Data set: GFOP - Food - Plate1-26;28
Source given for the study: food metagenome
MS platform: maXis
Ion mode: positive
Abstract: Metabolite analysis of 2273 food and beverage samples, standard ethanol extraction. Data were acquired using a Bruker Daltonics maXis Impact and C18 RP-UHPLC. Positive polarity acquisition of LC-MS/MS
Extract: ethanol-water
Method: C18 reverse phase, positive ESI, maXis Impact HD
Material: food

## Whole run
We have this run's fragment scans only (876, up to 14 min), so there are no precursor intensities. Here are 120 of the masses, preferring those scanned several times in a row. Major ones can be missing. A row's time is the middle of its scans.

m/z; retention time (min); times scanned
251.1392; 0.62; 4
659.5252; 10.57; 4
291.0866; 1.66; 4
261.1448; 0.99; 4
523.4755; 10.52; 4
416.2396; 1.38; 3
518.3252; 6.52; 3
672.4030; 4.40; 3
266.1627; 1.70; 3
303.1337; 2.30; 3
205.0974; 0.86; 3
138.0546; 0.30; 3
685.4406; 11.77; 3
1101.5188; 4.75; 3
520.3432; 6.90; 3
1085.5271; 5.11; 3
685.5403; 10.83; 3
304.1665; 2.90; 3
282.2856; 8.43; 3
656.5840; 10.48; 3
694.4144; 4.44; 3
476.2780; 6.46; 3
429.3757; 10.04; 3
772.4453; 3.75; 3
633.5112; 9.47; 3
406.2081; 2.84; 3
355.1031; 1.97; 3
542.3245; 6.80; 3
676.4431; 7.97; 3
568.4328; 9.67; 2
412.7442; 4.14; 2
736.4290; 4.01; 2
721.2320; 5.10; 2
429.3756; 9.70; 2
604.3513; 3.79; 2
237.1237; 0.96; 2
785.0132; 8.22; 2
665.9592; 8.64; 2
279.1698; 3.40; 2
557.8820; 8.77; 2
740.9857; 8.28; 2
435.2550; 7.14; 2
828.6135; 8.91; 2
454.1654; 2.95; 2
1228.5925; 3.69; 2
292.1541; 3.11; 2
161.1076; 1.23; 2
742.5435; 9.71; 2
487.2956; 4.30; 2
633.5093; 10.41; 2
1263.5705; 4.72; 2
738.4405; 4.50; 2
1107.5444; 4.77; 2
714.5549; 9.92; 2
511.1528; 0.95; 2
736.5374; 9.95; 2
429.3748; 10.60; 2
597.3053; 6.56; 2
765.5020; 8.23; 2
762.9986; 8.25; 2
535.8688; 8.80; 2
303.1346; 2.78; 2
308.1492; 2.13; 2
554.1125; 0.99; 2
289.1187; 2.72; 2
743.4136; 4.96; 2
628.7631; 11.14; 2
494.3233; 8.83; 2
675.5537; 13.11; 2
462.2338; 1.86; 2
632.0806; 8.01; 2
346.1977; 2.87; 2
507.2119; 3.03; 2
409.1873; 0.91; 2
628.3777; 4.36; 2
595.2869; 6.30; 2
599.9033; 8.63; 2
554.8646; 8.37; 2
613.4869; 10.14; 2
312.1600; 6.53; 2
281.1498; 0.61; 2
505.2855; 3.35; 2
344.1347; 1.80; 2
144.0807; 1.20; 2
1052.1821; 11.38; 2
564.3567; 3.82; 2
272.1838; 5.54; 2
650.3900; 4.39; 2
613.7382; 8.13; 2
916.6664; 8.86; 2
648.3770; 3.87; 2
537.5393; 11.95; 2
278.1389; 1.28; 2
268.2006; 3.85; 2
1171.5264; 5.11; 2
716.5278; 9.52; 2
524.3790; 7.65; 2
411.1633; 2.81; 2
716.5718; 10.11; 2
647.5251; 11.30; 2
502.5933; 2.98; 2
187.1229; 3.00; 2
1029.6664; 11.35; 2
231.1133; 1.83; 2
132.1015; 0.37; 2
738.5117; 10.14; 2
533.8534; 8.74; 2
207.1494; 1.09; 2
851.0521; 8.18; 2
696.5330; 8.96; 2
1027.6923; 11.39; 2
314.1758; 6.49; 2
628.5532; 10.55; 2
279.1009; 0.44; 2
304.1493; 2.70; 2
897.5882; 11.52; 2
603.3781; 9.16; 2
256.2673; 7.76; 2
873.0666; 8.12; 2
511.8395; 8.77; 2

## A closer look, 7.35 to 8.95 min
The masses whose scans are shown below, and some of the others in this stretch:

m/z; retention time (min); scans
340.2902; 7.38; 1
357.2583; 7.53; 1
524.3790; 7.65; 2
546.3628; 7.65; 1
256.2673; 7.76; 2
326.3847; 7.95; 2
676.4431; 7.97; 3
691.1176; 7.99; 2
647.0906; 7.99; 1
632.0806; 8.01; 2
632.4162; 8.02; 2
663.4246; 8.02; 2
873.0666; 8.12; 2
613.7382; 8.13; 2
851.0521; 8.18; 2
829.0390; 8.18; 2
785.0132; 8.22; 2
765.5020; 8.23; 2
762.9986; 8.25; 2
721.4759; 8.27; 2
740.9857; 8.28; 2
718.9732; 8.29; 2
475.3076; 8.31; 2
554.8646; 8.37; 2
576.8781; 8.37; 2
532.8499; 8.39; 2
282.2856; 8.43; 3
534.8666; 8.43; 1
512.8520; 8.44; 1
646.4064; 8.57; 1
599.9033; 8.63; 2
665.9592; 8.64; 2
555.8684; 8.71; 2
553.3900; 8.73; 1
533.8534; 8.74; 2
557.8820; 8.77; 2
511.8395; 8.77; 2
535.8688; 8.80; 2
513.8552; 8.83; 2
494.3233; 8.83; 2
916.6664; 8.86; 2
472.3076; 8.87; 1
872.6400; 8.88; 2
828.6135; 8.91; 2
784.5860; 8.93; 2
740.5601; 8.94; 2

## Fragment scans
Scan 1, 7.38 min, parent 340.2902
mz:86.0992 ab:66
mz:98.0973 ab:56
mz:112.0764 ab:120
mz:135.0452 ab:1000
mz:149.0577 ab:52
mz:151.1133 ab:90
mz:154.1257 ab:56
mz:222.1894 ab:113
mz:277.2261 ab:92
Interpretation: Fragments with one fitting formula: 151.1133 C10H15O+, 98.0973 C6H12N+. Formula: undetermined. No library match.

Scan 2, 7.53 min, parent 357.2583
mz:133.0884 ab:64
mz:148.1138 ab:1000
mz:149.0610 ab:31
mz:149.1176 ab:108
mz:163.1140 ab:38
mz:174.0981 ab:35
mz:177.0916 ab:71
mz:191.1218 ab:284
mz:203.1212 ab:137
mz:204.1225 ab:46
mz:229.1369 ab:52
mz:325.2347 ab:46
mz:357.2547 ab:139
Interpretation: Candidate ion formulas, none certain: C19H37N2O2S+, score 0.46. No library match.

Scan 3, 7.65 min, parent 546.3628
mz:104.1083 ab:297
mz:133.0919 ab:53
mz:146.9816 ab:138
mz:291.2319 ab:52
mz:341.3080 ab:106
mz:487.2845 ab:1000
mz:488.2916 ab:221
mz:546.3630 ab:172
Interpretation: Losses from the precursor: C3H9N to 487.2845. Fragments with one fitting formula: 104.1083 C5H14NO+. Often a marker: 104.1083 (choline); isomers are possible. Formula: undetermined. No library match.

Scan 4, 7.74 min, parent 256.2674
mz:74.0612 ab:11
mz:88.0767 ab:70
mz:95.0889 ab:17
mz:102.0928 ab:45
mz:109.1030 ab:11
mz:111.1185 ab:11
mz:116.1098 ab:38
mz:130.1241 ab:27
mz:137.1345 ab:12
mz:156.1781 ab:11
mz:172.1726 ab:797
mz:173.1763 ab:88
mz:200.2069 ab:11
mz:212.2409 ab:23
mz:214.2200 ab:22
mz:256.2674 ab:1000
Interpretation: Fragments with one fitting formula: 102.0928 C5H12NO+, 88.0767 C4H10NO+. Formula: undetermined. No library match.

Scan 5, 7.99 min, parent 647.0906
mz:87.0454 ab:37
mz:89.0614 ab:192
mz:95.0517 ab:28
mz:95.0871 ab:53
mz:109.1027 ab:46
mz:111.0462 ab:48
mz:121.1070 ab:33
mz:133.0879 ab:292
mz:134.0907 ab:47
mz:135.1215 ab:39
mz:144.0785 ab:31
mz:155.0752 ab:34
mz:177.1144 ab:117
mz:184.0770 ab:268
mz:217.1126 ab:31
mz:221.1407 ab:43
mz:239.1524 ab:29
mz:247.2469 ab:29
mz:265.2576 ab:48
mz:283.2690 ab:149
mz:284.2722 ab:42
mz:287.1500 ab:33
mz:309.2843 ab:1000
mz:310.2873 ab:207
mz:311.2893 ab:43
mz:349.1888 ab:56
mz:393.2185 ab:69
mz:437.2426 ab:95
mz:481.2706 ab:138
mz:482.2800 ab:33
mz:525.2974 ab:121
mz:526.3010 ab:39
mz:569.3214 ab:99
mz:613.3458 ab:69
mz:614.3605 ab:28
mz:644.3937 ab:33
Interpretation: Fragments with one fitting formula: 95.0871 C7H11+, 89.0614 C4H9O2+. Often a marker: 89.0614 (polyethylene glycol unit); isomers are possible. Formula: undetermined. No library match.

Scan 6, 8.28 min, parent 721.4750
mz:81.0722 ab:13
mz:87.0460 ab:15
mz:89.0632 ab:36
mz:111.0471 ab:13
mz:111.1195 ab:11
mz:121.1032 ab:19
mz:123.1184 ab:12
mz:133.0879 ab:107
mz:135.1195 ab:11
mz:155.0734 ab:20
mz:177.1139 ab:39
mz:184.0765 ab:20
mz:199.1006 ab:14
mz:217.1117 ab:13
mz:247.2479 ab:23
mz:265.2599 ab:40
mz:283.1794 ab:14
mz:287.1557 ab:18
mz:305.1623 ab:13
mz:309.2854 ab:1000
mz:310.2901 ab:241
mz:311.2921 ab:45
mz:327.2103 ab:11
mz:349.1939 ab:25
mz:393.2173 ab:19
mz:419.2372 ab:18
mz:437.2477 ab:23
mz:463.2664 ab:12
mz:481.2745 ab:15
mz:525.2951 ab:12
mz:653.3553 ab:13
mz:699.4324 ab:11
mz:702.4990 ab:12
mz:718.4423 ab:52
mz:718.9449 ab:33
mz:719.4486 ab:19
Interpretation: Tentative composition C41H70O8P+. A better scan would help confirm this. Some main peaks are unassigned, so the spectrum may be mixed.

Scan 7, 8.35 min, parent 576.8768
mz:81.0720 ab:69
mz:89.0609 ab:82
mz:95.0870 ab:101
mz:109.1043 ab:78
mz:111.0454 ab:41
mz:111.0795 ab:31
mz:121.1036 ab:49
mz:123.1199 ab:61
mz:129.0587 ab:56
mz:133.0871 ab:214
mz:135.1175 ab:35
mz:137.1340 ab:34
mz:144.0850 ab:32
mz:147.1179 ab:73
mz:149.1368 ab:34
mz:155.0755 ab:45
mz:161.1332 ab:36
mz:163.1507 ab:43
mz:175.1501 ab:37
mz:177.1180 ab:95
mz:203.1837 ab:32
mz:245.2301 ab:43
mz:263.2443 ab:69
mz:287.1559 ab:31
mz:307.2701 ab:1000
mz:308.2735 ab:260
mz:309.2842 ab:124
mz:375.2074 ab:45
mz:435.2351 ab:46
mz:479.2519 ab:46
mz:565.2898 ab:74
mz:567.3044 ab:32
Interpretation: Fragments with one fitting formula: 95.0870 C7H11+, 89.0609 C4H9O2+. Formula: undetermined. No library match.

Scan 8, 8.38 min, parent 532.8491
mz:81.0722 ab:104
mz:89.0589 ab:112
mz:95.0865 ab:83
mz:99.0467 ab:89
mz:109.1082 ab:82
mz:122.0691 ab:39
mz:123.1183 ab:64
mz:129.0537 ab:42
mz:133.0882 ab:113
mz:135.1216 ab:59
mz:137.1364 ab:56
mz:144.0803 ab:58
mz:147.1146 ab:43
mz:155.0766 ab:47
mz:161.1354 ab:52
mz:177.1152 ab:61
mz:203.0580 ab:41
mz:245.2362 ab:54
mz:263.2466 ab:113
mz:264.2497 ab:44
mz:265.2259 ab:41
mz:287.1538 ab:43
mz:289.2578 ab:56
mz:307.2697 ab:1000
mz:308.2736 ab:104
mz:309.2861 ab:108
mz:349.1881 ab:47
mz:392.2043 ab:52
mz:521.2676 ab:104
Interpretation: Fragments with one fitting formula: 123.1183 C9H15+, 95.0865 C7H11+, 89.0589 C4H9O2+. Formula: undetermined. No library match.

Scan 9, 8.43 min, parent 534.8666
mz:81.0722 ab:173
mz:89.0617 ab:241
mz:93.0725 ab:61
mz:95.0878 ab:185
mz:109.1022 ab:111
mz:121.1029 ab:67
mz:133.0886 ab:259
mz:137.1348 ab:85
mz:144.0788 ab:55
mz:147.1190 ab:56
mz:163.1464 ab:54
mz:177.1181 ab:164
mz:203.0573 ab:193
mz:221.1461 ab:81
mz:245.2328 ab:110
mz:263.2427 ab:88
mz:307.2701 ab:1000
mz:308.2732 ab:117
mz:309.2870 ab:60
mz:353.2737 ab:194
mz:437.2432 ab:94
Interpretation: Fragments with one fitting formula: 121.1029 C9H13+, 109.1022 C8H13+. Formula: undetermined. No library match.

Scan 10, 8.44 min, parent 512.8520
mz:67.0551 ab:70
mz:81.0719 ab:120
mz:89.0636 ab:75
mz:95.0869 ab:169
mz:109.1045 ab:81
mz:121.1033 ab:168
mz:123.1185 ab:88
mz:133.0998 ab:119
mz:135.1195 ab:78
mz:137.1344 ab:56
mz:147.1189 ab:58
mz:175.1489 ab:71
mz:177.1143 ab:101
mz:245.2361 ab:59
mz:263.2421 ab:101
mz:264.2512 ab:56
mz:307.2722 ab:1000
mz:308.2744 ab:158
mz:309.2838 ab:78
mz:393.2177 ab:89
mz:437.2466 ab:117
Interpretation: Fragments with one fitting formula: 123.1185 C9H15+, 95.0869 C7H11+, 67.0551 C5H7+. Formula: undetermined. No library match.

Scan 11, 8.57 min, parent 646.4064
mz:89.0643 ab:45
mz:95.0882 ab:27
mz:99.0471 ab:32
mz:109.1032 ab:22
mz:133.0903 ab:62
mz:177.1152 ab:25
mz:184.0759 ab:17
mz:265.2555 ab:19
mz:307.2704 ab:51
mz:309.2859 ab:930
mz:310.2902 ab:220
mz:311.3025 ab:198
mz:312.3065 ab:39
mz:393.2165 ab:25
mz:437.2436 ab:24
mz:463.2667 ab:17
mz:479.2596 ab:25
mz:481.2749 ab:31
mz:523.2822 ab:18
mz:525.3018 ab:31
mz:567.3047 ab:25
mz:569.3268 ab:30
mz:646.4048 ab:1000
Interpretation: Tentative composition C33H61NO9P+. A better scan would help confirm this. Some main peaks are unassigned, so the spectrum may be mixed.

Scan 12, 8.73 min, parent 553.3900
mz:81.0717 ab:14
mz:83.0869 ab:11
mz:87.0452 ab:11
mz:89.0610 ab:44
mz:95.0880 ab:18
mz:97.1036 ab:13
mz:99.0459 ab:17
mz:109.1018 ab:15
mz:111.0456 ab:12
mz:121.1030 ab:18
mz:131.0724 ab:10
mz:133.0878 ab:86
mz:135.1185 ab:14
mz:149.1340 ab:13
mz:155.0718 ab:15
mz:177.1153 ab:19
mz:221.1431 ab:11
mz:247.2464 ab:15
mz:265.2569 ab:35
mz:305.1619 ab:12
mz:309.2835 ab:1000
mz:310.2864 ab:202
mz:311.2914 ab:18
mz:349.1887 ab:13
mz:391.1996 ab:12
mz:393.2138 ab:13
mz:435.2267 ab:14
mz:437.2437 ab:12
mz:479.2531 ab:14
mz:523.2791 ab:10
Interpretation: Tentative composition C35H53O5+. A better scan would help confirm this. Some main peaks are unassigned, so the spectrum may be mixed.

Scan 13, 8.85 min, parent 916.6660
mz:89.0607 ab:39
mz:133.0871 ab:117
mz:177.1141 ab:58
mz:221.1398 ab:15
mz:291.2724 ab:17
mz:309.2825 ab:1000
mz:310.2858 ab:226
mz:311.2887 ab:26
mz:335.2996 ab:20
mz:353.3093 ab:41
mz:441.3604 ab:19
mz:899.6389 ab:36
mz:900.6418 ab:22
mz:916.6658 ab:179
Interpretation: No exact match. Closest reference: *OCC(COP(=O)(O)OCC(CO)O*)O* with * = 3 chains, 42:2 in total ([M+NH4]+ 890.6481), shifted by +26.0157 (+C2H2). That gives C50H91O11P ([M+NH4]+). Suggests C2H2 more (two carbons and a double bond). The formula is firmer than the structure.

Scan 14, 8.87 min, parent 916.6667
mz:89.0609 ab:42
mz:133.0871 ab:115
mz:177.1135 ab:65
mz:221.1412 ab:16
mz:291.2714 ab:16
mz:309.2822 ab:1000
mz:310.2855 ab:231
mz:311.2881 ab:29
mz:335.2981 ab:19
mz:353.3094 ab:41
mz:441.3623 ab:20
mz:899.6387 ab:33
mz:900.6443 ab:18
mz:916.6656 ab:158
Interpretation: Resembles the [M+NH4]+ spectrum of *OCC(COP(=O)(O)OCC(CO)O*)O* with * = 3 chains, 42:2 in total (m/z 890.6481); the precursor differs by +C2H2. Likely C50H91O11P, observed as [M+NH4]+. Likely change: C2H2 more (two carbons and a double bond). Treat the relationship as a lead only.

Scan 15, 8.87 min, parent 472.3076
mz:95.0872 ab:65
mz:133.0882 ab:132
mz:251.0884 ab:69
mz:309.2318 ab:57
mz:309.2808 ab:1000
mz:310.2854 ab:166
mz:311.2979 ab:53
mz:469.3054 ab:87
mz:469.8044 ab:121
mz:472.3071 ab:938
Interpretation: Fragments with one fitting formula: 95.0872 C7H11+. Candidate ion formulas, none certain: C28H42NO5+, score 0.19. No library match.

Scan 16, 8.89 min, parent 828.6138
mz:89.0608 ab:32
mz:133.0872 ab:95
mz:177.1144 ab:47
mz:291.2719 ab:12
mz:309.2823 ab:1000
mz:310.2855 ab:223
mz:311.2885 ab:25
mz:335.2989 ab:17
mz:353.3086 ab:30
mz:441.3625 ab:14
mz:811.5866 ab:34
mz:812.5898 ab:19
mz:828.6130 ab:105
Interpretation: Tentative composition C42H86NO14+. A better scan would help confirm this. Some main peaks are unassigned, so the spectrum may be mixed.

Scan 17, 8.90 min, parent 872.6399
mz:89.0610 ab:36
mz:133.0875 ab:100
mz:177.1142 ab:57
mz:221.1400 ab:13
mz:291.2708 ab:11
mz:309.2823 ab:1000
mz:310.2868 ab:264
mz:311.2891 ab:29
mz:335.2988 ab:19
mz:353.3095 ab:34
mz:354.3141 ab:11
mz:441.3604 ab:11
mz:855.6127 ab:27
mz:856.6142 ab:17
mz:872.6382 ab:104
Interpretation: Likely formula C44H86O15 ([M+NH4]+, ion C44H90NO15+). Some main peaks are unassigned, so the spectrum may be mixed.

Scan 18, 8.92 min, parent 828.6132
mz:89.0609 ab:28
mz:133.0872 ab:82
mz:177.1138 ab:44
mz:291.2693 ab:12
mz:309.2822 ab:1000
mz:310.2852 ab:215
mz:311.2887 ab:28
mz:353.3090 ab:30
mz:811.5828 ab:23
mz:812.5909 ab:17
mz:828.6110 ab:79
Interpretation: Tentative composition C42H86NO14+. A better scan would help confirm this. Some main peaks are unassigned, so the spectrum may be mixed.

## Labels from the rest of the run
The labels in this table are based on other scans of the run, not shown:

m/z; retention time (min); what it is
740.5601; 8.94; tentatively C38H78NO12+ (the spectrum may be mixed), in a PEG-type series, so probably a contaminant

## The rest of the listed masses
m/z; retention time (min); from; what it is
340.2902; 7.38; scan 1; unlabelled
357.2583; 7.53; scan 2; unlabelled
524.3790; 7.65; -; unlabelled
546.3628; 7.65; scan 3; unlabelled
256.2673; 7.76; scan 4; unlabelled
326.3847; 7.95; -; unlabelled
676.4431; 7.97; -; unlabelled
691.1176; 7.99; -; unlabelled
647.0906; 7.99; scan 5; unlabelled
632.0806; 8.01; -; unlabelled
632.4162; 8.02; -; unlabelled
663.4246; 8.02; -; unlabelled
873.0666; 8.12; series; probably a PEG-type polymer or detergent, one of a series with steps of C2H4O
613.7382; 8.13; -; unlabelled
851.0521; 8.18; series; probably a PEG-type polymer or detergent, one of a series with steps of C2H4O
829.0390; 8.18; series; probably a PEG-type polymer or detergent, one of a series with steps of C2H4O
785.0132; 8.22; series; probably a PEG-type polymer or detergent, one of a series with steps of C2H4O
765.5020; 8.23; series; probably a PEG-type polymer or detergent, one of a series with steps of C2H4O
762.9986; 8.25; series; probably a PEG-type polymer or detergent, one of a series with steps of C2H4O
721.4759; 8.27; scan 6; tentatively C41H70O8P+ (the spectrum may be mixed), in a PEG-type series, so probably a contaminant
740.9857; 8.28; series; probably a PEG-type polymer or detergent, one of a series with steps of C2H4O
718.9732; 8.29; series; probably a PEG-type polymer or detergent, one of a series with steps of C2H4O
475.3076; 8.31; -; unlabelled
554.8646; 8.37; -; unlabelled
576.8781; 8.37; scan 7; unlabelled
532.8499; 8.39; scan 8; unlabelled
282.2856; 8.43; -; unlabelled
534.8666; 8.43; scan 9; unlabelled
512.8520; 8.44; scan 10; unlabelled
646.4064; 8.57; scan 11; tentatively C33H61NO9P+ (the spectrum may be mixed)
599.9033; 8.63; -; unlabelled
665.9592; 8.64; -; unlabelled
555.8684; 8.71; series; probably a PEG-type polymer or detergent, one of a series with steps of C2H4O
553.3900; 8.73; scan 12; tentatively C35H53O5+ (the spectrum may be mixed)
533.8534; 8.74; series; probably a PEG-type polymer or detergent, one of a series with steps of C2H4O
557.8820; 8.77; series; probably a PEG-type polymer or detergent, one of a series with steps of C2H4O
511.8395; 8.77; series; probably a PEG-type polymer or detergent, one of a series with steps of C2H4O
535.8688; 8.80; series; probably a PEG-type polymer or detergent, one of a series with steps of C2H4O
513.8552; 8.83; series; probably a PEG-type polymer or detergent, one of a series with steps of C2H4O
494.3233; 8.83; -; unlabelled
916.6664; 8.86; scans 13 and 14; probably C50H91O11P [M+NH4]+, in a PEG-type series, so probably a contaminant
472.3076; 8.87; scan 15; unlabelled
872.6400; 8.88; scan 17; probably C44H86O15 [M+NH4]+ (the spectrum may be mixed), in a PEG-type series, so probably a contaminant
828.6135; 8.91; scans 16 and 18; tentatively C42H86NO14+ (the spectrum may be mixed), in a PEG-type series, so probably a contaminant
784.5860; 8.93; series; probably a PEG-type polymer or detergent, one of a series with steps of C2H4O